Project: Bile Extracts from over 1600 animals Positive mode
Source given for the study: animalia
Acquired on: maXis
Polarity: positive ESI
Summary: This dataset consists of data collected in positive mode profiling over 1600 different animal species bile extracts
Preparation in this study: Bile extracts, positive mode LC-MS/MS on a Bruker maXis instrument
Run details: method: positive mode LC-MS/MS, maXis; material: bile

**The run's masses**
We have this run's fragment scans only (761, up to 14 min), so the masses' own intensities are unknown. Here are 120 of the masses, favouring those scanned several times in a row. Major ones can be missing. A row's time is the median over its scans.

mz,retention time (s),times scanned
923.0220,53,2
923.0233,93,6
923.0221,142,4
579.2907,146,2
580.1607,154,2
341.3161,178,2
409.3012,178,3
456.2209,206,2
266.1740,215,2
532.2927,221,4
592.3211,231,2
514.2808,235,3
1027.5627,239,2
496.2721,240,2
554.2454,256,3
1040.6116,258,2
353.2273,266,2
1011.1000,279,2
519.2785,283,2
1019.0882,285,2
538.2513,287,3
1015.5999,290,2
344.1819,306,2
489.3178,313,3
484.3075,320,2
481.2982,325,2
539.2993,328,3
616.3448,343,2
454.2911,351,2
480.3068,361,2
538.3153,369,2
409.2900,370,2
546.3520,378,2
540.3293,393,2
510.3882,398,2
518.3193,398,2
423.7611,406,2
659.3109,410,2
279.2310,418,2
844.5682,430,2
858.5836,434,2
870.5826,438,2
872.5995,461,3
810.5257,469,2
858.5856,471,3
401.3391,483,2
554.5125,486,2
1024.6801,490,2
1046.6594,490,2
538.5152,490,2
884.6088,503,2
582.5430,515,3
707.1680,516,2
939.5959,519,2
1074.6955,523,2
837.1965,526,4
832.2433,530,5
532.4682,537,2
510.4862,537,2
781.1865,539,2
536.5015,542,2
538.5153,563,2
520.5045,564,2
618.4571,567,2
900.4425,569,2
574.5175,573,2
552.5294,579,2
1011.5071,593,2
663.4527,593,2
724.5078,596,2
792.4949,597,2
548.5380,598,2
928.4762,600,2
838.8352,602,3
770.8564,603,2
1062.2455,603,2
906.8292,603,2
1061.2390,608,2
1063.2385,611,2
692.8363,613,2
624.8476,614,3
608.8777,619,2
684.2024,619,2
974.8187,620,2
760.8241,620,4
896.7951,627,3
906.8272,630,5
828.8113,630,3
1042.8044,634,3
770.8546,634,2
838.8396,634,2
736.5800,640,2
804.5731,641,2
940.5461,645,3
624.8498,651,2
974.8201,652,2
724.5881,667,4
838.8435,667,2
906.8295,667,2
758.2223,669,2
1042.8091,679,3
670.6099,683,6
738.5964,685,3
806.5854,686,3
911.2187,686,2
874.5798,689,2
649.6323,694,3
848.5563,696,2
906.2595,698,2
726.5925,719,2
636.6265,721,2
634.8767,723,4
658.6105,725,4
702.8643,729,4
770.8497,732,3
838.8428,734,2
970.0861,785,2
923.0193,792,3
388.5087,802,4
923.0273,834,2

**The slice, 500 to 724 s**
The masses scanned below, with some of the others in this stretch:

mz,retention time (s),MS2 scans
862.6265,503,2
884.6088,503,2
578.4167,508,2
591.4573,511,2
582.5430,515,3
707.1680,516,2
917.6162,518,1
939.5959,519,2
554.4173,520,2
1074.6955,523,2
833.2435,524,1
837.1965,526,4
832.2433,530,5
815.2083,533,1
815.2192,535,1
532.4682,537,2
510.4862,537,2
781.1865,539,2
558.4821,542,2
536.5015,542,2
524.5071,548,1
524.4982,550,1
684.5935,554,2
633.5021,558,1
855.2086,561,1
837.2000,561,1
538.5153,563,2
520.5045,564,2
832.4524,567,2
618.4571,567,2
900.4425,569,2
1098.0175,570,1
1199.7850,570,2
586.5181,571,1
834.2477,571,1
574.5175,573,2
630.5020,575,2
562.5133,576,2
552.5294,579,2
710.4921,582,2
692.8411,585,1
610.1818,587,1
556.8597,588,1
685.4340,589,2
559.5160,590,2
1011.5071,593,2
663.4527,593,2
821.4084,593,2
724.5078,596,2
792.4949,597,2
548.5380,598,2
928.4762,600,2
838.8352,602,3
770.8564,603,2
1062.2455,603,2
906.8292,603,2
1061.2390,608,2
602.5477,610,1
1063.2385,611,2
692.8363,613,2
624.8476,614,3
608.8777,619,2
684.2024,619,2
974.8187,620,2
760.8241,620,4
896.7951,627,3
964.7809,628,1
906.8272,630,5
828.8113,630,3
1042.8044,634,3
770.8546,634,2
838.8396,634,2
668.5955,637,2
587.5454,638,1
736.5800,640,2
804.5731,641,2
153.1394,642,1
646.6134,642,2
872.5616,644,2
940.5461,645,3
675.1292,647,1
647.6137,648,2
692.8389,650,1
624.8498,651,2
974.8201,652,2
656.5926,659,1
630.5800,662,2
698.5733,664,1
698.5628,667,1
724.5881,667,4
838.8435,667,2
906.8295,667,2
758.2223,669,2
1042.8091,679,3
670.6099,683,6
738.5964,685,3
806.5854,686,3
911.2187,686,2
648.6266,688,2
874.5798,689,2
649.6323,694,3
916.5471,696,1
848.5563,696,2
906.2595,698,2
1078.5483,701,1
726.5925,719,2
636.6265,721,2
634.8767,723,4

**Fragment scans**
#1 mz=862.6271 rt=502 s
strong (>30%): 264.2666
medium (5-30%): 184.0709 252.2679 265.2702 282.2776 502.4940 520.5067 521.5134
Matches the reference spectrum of Hex2Cer 18:1;O2/16:0: C46H87NO13, ion [M+H]+.
Fragment ions:
- 252.2679 C17H34N+
- 264.2666 C18H34N+
- 282.2776 C18H36NO+
- 520.5067 C34H66NO2+

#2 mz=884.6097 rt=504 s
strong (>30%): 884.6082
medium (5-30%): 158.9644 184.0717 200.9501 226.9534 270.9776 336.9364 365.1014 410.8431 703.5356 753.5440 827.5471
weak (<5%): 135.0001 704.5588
Appears at about the same time as scan 1, and the two masses fit one molecule, C46H87NO13, as [M+H]+ there and [M+Na]+ here. Going by this scan only: Level 3: PC 44:9 | C52H86NO8P | [M+H]+.
Fragment ions:
- 184.0717 C5H15NO4P+
- 884.6082 precursor

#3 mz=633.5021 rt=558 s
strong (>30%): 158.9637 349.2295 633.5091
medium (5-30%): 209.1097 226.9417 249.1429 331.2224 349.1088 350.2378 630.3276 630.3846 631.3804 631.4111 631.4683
Ion formula probably C37H70NaO6+. A better scan would help confirm this. Much of the strong signal is not assigned to this ion.

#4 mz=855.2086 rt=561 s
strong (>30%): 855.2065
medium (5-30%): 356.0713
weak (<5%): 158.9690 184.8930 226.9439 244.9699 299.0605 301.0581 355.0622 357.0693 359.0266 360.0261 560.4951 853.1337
Ion formula probably C42H40NaO18+.
Fragment ions:
- 301.0581 C12H13O9+
- 855.2065 precursor

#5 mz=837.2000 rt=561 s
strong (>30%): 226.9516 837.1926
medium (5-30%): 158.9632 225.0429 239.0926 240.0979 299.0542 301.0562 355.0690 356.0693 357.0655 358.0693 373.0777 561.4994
Ion formula probably C42H38NaO17+. This ion alone may not settle the call.
Fragment ions:
- 239.0926 C12H15O5+
- 837.1926 precursor

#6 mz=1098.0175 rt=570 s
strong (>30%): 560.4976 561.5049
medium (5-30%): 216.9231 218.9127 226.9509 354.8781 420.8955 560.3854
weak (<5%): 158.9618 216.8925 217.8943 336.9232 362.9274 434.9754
Composition C68H134N2NaO6+; not identified further. This ion alone may not settle the call. Much of the strong signal is not assigned to this ion.

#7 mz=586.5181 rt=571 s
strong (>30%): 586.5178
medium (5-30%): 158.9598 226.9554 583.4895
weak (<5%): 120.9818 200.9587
Composition C36H69NNaO3+; not identified further. This ion alone may not settle the call.

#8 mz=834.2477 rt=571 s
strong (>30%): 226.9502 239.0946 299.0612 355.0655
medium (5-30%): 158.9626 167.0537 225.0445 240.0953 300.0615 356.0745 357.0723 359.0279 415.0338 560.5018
Reads as siloxane background ion.

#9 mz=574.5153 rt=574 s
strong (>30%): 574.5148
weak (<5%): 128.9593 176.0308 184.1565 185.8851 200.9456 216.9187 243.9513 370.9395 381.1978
Composition C35H69NNaO3+; not identified further. This ion alone may not settle the call.

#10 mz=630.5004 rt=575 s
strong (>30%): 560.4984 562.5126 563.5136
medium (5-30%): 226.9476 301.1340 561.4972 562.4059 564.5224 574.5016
Reads as inorganic or metal-containing ion.

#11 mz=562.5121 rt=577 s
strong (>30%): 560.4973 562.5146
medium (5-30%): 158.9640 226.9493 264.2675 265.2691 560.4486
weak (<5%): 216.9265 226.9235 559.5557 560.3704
Ion formula probably C36H68NO3+. A better scan would help confirm this.

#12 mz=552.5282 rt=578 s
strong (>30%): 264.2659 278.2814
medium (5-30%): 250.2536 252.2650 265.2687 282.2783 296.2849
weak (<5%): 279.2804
C35H70NO3+; most likely C35H69NO3 as [M+H]+. No structure assigned. A better scan would help confirm this.
Fragment ions:
- 250.2536 C17H32N+
- 264.2659 C18H34N+
- 278.2814 C19H36N+
- 282.2783 C18H36NO+

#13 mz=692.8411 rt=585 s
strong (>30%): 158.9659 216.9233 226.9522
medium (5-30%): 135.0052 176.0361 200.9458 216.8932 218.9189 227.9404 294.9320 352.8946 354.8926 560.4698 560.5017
Reads as inorganic or metal-containing ion.

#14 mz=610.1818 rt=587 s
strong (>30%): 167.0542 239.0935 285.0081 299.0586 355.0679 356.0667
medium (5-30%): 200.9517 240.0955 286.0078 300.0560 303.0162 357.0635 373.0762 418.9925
Reads as siloxane background ion.

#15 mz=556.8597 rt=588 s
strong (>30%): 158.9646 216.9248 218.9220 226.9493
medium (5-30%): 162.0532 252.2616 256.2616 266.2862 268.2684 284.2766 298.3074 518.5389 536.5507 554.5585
Reads as inorganic or metal-containing ion.

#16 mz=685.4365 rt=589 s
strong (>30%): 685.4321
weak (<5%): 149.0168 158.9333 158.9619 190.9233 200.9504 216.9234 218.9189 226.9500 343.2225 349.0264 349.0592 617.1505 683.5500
Ion formula probably C42H63NaO4P+. This ion alone may not settle the call.

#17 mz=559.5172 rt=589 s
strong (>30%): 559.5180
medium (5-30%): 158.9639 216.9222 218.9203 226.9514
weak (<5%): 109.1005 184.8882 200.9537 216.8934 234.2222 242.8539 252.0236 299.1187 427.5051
Reads as inorganic or metal-containing ion.

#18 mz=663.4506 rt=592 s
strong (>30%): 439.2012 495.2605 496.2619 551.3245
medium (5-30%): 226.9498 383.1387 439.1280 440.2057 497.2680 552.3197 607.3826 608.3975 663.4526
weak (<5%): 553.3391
Tentatively Tris(2,4-di-tert-butylphenyl)phosphate, CC(C)(C)c1ccc(OP(=O)(Oc2ccc(C(C)(C)C)cc2C(C)(C)C)Oc2ccc(C(C)(C)C)cc2C(C)(C)C)c(C(C)(C)C)c1 or a related isomer (C42H63O4P, [M+H]+). A better scan would help confirm this.
Structure candidates for C42H63O4P [M+H]+, most likely first:
- 0.42 Tris(2,4-di-tert-butylphenyl)phosphate, CC(C)(C)c1ccc(OP(=O)(Oc2ccc(C(C)(C)C)cc2C(C)(C)C)Oc2ccc(C(C)(C)C)cc2C(C)(C)C)c(C(C)(C)C)c1
- 0.04 tris(2,5-ditert-butylphenyl) phosphate, CC(C)(C)c1ccc(C(C)(C)C)c(OP(=O)(Oc2cc(C(C)(C)C)ccc2C(C)(C)C)Oc2cc(C(C)(C)C)ccc2C(C)(C)C)c1
- 0.54 other
Fragment ions:
- 383.1387 C22H24O4P+
- 439.2012 C26H32O4P+
- 495.2605 C30H40O4P+
- 551.3245 C34H48O4P+
- 553.3391 C34H50O4P+
- 663.4526 precursor

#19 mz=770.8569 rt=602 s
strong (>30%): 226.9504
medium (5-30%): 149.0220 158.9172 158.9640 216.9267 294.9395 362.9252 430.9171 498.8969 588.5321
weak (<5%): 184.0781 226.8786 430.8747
Probably not a sample metabolite as such: salt cluster ion, C11H7O18F6Na10+.

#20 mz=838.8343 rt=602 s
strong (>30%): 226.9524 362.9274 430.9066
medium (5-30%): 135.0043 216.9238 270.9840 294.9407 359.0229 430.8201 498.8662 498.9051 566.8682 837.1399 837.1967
Reads as salt cluster ion. A better scan would help confirm this.

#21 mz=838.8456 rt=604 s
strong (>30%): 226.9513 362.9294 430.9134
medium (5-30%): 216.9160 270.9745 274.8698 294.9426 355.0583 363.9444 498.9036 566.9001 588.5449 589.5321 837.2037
Probably not a sample metabolite as such: salt cluster ion, C12H8O20F6Na11+.

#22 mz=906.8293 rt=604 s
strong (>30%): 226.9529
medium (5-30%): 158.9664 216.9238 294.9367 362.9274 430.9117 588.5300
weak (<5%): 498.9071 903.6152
Reads as salt cluster ion.

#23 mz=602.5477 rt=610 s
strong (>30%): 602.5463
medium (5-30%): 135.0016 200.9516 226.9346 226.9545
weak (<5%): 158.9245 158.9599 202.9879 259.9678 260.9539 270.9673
Composition C37H73NNaO3+; not identified further. This ion alone may not settle the call.

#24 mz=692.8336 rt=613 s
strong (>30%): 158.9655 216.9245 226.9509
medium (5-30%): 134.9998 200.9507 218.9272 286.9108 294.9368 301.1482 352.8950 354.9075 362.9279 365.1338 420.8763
Reads as inorganic or metal-containing ion.

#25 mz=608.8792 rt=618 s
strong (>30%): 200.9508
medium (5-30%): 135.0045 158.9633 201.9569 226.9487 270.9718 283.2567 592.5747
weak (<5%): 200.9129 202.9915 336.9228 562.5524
Reads as inorganic or metal-containing ion.

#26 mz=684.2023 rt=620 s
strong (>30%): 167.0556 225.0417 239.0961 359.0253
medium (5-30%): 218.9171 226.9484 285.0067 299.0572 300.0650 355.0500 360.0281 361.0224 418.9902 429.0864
Reads as siloxane background ion.

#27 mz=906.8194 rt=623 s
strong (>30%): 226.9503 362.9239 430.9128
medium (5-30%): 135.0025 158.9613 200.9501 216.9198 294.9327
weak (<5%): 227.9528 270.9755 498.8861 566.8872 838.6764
Reads as salt cluster ion. A better scan would help confirm this.

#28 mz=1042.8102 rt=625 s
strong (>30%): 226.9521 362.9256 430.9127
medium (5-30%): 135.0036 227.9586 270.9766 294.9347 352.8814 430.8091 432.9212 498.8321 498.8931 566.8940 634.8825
Probably not a sample metabolite as such: salt cluster ion, C15H11O26F6Na14+.

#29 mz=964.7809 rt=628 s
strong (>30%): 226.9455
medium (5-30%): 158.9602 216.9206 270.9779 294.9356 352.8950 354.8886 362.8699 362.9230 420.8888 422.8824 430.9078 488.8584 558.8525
Probably not a sample metabolite as such: salt cluster ion, C13H13O26ClNa15+. A better scan would help confirm this.

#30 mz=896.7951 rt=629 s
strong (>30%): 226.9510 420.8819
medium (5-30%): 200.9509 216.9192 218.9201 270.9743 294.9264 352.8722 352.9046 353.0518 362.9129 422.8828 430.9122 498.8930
Probably not a sample metabolite as such: salt cluster ion, C12H12O24ClNa14+. A better scan would help confirm this.

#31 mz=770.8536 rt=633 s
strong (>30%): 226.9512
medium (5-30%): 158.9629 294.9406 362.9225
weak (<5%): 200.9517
Reads as salt cluster ion.

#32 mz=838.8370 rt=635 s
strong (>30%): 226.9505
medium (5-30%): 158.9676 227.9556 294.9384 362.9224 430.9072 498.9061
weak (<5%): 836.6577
Reads as salt cluster ion.

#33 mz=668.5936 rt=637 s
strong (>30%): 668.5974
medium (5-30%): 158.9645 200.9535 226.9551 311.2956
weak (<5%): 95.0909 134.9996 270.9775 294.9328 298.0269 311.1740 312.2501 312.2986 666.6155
Reads as inorganic or metal-containing ion.

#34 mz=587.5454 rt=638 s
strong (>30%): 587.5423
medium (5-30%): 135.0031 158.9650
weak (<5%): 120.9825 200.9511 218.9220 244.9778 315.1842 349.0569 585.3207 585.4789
Reads as inorganic or metal-containing ion. A better scan would help confirm this.

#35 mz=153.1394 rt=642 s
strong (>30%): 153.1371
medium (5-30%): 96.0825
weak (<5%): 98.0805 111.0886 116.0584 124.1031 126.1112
Composition C9H17N2+; not identified further. A better scan would help confirm this.

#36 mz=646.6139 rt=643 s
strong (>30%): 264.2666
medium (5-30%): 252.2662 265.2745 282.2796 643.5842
The fragments point to ceramide: Cer 18:1;O2/24:2, C42H79NO3, [M+H]+.
Fragment ions:
- 252.2662 C17H34N+
- 264.2666 C18H34N+
- 282.2796 C18H36NO+

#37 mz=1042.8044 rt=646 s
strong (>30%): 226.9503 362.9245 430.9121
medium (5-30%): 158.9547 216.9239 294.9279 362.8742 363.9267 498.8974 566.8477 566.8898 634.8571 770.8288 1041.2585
Ion formula probably C64H109NNaO8+. This ion alone may not settle the call. Much of the strong signal is not assigned to this ion.

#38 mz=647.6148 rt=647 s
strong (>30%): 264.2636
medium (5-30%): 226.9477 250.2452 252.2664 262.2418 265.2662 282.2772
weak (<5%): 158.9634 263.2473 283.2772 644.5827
Composition C42H80NO3+; not identified further. The selected precursor is its M+1 isotope peak.

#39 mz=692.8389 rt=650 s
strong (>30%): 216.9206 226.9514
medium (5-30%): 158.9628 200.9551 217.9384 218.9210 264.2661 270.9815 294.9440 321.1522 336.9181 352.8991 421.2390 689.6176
Reads as inorganic or metal-containing ion.

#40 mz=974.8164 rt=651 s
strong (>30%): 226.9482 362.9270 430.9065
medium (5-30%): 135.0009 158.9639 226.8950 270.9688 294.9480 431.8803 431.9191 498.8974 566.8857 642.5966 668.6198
Reads as salt cluster ion.

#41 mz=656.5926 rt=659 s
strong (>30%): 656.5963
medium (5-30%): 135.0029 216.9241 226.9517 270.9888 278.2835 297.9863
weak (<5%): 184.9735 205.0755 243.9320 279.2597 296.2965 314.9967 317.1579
Composition C41H79NNaO3+; not identified further. This ion alone may not settle the call.

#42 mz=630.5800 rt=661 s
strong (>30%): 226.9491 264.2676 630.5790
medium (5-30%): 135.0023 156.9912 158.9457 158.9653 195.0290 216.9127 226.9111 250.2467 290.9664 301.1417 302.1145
Ion formula probably C41H76NO3+. A better scan would help confirm this.

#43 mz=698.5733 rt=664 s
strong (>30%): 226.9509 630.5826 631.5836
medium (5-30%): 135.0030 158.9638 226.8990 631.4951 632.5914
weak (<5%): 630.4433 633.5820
Reads as inorganic or metal-containing ion.

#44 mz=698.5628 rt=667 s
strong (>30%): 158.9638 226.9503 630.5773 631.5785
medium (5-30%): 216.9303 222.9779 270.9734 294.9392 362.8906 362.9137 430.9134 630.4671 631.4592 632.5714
Reads as inorganic or metal-containing ion.

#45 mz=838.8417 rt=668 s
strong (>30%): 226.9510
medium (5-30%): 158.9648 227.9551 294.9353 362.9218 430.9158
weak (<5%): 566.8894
Reads as salt cluster ion.

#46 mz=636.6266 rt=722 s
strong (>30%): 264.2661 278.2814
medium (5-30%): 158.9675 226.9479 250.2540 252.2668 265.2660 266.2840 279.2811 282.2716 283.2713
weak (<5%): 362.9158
C41H82NO3+; most likely C41H81NO3 as [M+H]+. No structure assigned. A better scan would help confirm this.
Fragment ions:
- 250.2540 C17H32N+
- 252.2668 C17H34N+
- 264.2661 C18H34N+
- 266.2840 C18H36N+
- 278.2814 C19H36N+

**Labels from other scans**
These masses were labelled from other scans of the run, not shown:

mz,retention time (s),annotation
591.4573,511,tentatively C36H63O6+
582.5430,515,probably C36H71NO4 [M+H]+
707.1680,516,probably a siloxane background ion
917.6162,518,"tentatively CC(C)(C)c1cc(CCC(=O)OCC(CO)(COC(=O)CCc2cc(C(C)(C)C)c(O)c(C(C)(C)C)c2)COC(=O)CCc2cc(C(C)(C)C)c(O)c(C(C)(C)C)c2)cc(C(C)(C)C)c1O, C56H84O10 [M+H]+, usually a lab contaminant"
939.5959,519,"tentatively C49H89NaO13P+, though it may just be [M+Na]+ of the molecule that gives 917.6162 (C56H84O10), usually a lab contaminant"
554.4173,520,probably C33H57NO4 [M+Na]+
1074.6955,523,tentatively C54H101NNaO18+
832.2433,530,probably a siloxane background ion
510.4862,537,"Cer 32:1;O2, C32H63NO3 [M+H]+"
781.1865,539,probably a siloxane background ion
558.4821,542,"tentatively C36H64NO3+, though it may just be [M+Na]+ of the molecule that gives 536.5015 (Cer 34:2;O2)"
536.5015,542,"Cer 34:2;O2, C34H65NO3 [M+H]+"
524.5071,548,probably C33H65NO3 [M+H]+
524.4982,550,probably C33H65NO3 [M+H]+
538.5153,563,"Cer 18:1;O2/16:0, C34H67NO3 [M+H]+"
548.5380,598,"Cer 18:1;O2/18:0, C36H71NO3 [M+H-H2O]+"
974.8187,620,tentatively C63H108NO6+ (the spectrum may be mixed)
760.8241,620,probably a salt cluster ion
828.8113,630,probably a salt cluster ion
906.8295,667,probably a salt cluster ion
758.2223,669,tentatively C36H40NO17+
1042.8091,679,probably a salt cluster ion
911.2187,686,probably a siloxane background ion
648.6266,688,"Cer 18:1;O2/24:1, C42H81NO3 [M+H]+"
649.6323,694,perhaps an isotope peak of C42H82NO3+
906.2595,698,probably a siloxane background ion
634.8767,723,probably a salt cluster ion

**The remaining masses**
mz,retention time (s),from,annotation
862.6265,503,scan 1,"putatively Hex2Cer 18:1;O2/16:0, C46H87NO13 [M+H]+"
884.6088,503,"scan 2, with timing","PC 44:9, C52H86NO8P [M+H]+, though it may just be [M+Na]+ of the molecule that gives 862.6265 (putatively Hex2Cer 18:1;O2/16:0)"
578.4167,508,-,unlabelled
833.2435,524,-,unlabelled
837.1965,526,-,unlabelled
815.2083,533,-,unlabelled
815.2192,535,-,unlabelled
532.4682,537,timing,probably [M+Na]+ of the molecule that gives 510.4862 (Cer 32:1;O2)
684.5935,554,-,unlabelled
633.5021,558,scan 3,tentatively C37H70NaO6+ (the spectrum may be mixed)
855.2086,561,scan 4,tentatively C42H40NaO18+
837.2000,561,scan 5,tentatively C42H38NaO17+
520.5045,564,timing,probably [M+H-H2O]+ of the molecule that gives 538.5153 (Cer 18:1;O2/16:0)
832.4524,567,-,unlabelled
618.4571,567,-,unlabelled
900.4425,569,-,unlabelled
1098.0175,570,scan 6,probably C68H134N2NaO6+ (the spectrum may be mixed)
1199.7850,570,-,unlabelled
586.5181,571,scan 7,probably C36H69NNaO3+
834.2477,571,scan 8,probably a siloxane background ion
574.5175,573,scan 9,probably C35H69NNaO3+
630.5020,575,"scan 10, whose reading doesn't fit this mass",unlabelled
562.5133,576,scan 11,tentatively C36H68NO3+
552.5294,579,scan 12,probably C35H69NO3 [M+H]+
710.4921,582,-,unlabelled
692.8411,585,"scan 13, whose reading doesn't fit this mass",unlabelled
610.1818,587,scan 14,probably a siloxane background ion
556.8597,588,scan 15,probably an inorganic or metal-containing ion
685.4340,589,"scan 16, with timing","probably [M+Na]+ of the molecule that gives 663.4527 (tentatively Tris(2,4-di-tert-butylphenyl)phosphate or an isomer), usually a lab contaminant"
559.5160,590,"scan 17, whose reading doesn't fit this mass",unlabelled
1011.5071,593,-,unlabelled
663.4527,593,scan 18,"tentatively Tris(2,4-di-tert-butylphenyl)phosphate or an isomer, C42H63O4P [M+H]+, usually a lab contaminant"
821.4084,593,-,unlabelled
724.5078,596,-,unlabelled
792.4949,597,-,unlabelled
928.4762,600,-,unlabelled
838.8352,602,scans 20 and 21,probably a salt cluster ion
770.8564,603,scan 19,probably a salt cluster ion
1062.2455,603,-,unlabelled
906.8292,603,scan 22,probably a salt cluster ion
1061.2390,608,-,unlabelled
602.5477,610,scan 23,probably C37H73NNaO3+
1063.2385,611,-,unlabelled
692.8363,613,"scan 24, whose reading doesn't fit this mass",unlabelled
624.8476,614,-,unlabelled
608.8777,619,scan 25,probably an inorganic or metal-containing ion
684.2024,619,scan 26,probably a siloxane background ion
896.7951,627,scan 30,probably a salt cluster ion
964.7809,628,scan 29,probably a salt cluster ion
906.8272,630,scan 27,probably a salt cluster ion
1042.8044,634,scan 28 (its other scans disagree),probably a salt cluster ion
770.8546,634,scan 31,probably a salt cluster ion
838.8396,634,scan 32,probably a salt cluster ion
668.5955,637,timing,probably [M+Na]+ of the molecule that gives 646.6134 (Cer 18:1;O2/24:2)
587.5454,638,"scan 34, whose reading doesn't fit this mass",unlabelled
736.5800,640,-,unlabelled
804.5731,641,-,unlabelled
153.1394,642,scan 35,probably C9H17N2+
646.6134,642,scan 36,"Cer 18:1;O2/24:2, C42H79NO3 [M+H]+"
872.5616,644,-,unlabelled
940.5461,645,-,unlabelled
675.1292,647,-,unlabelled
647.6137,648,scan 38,perhaps an isotope peak of C42H80NO3+
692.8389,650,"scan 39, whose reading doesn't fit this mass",unlabelled
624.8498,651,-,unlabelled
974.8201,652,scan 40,probably a salt cluster ion
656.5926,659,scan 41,probably C41H79NNaO3+
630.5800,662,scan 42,tentatively C41H76NO3+
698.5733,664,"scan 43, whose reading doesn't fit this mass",unlabelled
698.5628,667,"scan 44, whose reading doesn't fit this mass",unlabelled
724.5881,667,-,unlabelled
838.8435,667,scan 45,probably a salt cluster ion
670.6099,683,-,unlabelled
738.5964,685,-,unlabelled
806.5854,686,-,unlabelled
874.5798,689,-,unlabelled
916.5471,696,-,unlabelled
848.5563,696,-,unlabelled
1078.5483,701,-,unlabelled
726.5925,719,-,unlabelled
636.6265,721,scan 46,probably C41H81NO3 [M+H]+

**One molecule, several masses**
- At 537 s, 2 masses probably come from one molecule, Cer 32:1;O2 (C32H63NO3): 510.4862 [M+H]+ and 532.4682 [M+Na]+.
- At 563 s, 2 masses probably come from one molecule, Cer 18:1;O2/16:0 (C34H67NO3): 538.5153 [M+H]+ and 520.5045 [M+H-H2O]+.
- At 593 s, 2 masses probably come from one molecule, tentatively Tris(2,4-di-tert-butylphenyl)phosphate or an isomer (C42H63O4P), usually a lab contaminant: 663.4527 [M+H]+ and 685.4340 [M+Na]+.
- At 642 s, 2 masses probably come from one molecule, Cer 18:1;O2/24:2 (C42H79NO3): 646.6134 [M+H]+ and 668.5955 [M+Na]+.